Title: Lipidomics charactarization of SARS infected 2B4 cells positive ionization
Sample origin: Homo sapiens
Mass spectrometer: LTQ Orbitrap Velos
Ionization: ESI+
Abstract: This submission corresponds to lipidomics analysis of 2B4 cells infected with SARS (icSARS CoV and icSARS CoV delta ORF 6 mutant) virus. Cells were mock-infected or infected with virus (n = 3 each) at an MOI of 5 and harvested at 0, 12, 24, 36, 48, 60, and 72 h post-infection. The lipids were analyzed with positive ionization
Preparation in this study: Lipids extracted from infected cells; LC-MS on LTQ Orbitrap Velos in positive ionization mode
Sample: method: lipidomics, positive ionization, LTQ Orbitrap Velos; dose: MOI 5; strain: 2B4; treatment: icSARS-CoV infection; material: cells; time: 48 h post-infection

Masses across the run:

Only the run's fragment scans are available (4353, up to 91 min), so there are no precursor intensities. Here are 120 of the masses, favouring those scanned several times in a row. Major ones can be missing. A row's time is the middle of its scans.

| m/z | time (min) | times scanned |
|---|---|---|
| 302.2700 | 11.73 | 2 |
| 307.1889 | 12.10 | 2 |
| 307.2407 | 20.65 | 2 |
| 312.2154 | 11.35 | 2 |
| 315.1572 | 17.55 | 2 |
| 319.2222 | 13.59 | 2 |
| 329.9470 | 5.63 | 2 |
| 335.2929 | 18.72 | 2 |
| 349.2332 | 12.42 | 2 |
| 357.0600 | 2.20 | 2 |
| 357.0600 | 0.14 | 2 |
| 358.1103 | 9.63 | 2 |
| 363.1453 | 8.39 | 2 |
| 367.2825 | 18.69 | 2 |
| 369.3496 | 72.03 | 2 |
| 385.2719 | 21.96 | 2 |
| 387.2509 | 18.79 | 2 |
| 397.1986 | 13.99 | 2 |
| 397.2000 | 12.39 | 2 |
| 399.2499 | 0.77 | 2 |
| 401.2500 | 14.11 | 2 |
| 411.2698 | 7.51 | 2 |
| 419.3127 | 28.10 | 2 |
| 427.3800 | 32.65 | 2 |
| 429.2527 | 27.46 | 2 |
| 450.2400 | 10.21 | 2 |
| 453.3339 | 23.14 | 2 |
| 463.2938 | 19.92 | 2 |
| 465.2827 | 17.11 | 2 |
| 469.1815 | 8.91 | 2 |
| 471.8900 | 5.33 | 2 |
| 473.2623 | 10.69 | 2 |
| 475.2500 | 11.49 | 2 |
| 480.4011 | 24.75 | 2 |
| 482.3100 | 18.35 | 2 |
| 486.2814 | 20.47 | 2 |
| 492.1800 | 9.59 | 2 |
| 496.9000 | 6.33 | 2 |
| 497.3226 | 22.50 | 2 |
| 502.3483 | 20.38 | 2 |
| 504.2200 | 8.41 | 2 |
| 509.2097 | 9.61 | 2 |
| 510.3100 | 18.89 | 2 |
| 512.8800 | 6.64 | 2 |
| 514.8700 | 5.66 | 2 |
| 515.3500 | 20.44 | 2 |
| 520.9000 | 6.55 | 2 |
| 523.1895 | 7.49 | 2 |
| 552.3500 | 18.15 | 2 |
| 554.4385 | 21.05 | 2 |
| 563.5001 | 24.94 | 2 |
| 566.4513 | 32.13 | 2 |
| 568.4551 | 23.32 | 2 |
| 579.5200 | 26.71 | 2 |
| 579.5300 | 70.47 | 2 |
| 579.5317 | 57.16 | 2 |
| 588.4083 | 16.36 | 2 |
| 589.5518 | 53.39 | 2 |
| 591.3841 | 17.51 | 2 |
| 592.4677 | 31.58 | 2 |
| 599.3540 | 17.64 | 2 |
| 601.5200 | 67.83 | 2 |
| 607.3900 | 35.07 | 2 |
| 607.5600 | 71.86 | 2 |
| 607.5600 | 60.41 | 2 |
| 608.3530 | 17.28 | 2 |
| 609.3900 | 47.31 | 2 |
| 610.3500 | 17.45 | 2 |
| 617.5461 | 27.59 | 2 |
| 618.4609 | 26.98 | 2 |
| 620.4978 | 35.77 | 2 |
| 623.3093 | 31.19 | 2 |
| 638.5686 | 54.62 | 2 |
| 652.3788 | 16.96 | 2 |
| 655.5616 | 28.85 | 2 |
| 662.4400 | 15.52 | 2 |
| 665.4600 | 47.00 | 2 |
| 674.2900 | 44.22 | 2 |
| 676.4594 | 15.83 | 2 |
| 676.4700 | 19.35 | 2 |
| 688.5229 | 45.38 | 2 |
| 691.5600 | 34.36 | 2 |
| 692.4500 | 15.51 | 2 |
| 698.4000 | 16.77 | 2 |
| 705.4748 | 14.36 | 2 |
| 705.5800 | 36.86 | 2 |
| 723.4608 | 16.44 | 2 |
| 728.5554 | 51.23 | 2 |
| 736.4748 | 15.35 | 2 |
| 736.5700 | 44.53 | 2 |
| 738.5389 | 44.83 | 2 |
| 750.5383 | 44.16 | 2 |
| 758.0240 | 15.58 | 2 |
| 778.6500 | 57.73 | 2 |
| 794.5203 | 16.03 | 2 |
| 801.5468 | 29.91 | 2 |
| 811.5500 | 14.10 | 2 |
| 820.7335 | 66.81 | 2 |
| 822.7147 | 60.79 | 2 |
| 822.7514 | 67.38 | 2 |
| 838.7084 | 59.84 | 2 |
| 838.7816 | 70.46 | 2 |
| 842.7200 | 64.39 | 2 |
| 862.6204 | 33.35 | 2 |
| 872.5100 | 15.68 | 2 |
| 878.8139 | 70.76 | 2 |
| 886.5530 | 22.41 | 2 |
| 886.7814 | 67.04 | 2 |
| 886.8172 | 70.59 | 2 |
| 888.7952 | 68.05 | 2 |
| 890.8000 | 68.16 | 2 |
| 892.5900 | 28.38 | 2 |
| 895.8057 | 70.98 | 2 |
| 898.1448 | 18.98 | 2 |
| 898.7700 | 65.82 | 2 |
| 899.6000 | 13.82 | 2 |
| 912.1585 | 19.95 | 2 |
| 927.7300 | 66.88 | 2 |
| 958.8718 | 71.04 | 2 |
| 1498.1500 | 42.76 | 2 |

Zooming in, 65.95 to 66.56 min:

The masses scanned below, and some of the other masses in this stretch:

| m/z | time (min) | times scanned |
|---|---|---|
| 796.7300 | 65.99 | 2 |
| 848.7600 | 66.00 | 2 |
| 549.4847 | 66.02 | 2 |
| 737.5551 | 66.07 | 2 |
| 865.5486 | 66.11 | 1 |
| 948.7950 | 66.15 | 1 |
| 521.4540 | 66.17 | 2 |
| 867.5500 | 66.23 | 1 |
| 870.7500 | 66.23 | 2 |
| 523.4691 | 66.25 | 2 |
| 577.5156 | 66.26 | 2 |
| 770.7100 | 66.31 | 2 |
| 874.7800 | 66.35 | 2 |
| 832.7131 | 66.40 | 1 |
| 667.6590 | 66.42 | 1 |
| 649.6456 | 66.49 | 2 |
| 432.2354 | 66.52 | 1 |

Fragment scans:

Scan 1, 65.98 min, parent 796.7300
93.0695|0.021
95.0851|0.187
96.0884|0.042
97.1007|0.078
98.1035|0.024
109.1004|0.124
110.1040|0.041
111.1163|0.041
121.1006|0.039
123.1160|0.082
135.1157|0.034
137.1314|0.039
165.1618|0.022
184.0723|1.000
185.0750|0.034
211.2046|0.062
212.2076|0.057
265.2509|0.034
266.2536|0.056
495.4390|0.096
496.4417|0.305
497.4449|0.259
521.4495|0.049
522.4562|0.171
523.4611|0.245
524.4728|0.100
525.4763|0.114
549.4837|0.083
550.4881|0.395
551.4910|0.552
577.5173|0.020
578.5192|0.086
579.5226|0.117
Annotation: Fragments with one fitting formula: 123.1160 C9H15+, 109.1004 C8H13+, 97.1007 C7H13+, 95.0851 C7H11+.

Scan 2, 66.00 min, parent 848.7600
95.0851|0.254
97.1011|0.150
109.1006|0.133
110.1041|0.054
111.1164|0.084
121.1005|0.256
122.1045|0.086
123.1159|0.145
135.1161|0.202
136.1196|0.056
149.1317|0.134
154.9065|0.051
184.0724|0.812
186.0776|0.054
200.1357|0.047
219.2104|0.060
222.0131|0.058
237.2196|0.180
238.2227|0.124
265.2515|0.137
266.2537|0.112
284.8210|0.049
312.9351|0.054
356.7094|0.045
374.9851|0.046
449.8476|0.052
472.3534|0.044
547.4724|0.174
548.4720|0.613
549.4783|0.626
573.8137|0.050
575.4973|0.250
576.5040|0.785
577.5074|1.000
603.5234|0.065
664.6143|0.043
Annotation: Fragments with one fitting formula: 135.1161 C10H15+, 123.1159 C9H15+, 121.1005 C9H13+, 97.1011 C7H13+, 95.0851 C7H11+.

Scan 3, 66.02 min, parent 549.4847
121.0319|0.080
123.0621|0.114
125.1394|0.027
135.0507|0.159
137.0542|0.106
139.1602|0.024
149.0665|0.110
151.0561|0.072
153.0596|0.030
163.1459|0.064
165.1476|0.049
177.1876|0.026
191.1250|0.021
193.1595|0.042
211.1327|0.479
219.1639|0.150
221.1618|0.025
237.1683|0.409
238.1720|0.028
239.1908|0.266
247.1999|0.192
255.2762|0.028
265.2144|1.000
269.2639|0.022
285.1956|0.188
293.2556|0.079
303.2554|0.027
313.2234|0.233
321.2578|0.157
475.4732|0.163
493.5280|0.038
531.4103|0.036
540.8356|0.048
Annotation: Best ion formula, uncertain: C35H65O4+.

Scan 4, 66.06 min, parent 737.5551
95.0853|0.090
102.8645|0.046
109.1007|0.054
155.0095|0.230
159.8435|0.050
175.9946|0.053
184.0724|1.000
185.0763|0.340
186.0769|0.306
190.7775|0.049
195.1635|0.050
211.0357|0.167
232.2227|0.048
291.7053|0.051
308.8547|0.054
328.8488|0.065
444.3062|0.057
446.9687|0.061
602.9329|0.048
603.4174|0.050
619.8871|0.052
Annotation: Fragments with one fitting formula: 109.1007 C8H13+, 95.0853 C7H11+.

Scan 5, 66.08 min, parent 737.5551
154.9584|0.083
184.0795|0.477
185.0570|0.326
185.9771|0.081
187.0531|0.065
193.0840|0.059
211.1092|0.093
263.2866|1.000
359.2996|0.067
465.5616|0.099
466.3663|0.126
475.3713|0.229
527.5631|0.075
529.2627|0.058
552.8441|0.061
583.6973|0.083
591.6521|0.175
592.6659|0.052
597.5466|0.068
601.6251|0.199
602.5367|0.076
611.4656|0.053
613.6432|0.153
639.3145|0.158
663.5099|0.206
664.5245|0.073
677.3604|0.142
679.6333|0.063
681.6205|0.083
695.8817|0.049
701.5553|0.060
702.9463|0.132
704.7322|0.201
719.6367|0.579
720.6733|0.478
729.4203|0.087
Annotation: Best ion formula, uncertain: C42H78N2O6P+. This scan alone may not settle the call. Some main peaks are unassigned, so the spectrum may be mixed.

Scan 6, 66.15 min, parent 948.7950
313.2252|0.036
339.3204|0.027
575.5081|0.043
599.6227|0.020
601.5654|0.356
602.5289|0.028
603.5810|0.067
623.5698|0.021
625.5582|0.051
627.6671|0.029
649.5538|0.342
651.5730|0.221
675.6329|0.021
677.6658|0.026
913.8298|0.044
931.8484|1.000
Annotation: Best ion formula, uncertain: C61H106NO6+. Some main peaks are unassigned, so the spectrum may be mixed.

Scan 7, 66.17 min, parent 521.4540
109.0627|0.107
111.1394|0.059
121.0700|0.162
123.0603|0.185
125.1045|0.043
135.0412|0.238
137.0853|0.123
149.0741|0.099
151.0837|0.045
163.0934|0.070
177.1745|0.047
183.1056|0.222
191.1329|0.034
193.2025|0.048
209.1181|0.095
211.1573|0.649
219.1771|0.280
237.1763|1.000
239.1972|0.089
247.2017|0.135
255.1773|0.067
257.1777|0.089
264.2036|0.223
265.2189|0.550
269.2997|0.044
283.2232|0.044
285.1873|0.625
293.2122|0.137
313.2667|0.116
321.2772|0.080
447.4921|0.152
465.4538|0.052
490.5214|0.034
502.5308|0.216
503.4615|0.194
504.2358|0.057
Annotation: The ion is C33H61O4+. This scan alone may not settle the call. Some main peaks are unassigned, so the spectrum may be mixed.

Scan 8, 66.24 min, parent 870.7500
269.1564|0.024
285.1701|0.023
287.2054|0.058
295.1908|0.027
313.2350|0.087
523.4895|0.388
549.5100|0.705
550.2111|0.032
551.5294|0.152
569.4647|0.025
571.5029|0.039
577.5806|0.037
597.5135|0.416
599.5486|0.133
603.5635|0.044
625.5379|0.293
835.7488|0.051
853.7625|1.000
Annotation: Best ion formula, uncertain: C55H100NO6+.

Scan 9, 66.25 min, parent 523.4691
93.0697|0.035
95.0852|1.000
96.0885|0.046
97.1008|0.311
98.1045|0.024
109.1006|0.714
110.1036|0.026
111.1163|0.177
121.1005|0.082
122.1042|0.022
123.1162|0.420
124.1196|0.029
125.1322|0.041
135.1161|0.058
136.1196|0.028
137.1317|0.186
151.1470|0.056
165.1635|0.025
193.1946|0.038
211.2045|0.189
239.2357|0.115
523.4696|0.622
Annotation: Best ion formula, uncertain: C33H63O4+.

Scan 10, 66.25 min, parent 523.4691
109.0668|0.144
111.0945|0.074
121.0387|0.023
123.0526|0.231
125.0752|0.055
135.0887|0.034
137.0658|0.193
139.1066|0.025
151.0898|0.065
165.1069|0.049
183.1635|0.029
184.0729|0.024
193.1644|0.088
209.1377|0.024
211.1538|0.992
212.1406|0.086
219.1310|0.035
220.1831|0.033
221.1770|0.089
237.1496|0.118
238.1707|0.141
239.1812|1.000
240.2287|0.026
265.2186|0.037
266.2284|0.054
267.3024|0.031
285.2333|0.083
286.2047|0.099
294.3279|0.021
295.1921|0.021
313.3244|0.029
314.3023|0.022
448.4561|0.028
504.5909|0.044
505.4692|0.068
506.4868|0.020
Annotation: The ion is C33H63O4+. This scan alone may not settle the call.

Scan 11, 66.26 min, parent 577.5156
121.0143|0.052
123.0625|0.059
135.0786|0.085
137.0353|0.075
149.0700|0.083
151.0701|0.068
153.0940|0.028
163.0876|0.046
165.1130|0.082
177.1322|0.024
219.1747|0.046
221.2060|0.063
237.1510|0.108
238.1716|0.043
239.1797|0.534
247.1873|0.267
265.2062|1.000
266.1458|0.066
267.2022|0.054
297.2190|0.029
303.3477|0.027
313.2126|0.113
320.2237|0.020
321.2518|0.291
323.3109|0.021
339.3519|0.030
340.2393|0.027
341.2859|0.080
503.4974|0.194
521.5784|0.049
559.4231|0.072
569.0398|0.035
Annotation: The ion is C37H69O4+. This scan alone may not settle the call.

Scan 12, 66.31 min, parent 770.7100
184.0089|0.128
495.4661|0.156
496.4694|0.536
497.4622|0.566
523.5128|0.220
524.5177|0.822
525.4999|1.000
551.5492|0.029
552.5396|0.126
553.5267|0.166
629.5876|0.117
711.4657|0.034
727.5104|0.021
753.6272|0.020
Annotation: Best ion formula, uncertain: C47H94NO6+. What was isolated is the M+2 isotope of that ion.

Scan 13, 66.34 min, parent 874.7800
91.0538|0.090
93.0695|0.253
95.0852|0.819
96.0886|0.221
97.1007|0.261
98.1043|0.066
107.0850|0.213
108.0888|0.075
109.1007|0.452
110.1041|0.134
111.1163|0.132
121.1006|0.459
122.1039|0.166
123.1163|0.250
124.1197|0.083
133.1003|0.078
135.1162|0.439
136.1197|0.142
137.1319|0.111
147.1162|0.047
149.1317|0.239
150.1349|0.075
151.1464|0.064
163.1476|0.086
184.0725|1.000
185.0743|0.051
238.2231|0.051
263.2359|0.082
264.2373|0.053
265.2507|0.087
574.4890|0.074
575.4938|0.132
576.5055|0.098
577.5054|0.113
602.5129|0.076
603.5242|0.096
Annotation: Fragments with one fitting formula: 135.1162 C10H15+, 121.1006 C9H13+, 109.1007 C8H13+, 97.1007 C7H13+, 95.0852 C7H11+.

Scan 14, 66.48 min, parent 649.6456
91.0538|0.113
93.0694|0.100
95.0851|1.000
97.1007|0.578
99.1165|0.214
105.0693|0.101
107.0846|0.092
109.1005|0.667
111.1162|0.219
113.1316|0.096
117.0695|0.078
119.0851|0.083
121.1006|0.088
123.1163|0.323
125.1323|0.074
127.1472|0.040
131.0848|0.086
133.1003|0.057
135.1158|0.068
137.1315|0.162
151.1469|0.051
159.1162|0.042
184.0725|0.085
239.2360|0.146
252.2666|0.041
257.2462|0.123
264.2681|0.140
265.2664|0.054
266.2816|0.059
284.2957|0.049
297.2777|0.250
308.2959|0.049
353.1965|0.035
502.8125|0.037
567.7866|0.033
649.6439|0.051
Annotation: Fragments with one fitting formula: 123.1163 C9H15+, 111.1162 C8H15+, 109.1005 C8H13+, 97.1007 C7H13+, 95.0851 C7H11+. Candidate ion formulas, none certain: C43H85O3+, score 0.84. The first would be C43H84O3 as [M+H]+.

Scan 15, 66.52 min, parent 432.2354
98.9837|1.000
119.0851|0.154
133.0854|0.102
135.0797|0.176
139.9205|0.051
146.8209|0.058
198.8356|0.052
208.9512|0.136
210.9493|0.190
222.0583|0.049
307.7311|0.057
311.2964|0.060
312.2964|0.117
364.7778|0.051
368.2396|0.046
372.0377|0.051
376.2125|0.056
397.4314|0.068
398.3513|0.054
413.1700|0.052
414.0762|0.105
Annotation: Fragments with one fitting formula: 135.0797 C9H11O+, 133.0854 C6H13O3+, 119.0851 C9H11+.

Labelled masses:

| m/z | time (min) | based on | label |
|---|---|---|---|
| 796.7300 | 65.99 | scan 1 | no label |
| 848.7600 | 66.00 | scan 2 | no label |
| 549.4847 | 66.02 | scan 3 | tentatively C35H65O4+ |
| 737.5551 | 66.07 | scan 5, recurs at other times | tentatively C42H78N2O6P+ (the spectrum may be mixed) (perhaps background, or a peak's tail) |
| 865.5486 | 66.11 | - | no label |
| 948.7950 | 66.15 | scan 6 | tentatively C61H106NO6+ (the spectrum may be mixed) |
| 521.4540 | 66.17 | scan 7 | probably C33H61O4+ (the spectrum may be mixed) |
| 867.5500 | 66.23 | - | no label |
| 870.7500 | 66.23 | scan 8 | tentatively C55H100NO6+ |
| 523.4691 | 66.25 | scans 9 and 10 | tentatively C33H63O4+ |
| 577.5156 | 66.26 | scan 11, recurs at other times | probably C37H69O4+ (perhaps background, or a peak's tail) |
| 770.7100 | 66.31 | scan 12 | perhaps an isotope peak of C47H94NO6+ |
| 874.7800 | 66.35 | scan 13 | no label |
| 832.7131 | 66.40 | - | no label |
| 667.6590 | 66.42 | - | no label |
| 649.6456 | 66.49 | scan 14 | no label |
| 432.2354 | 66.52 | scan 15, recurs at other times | no label (perhaps background, or a peak's tail) |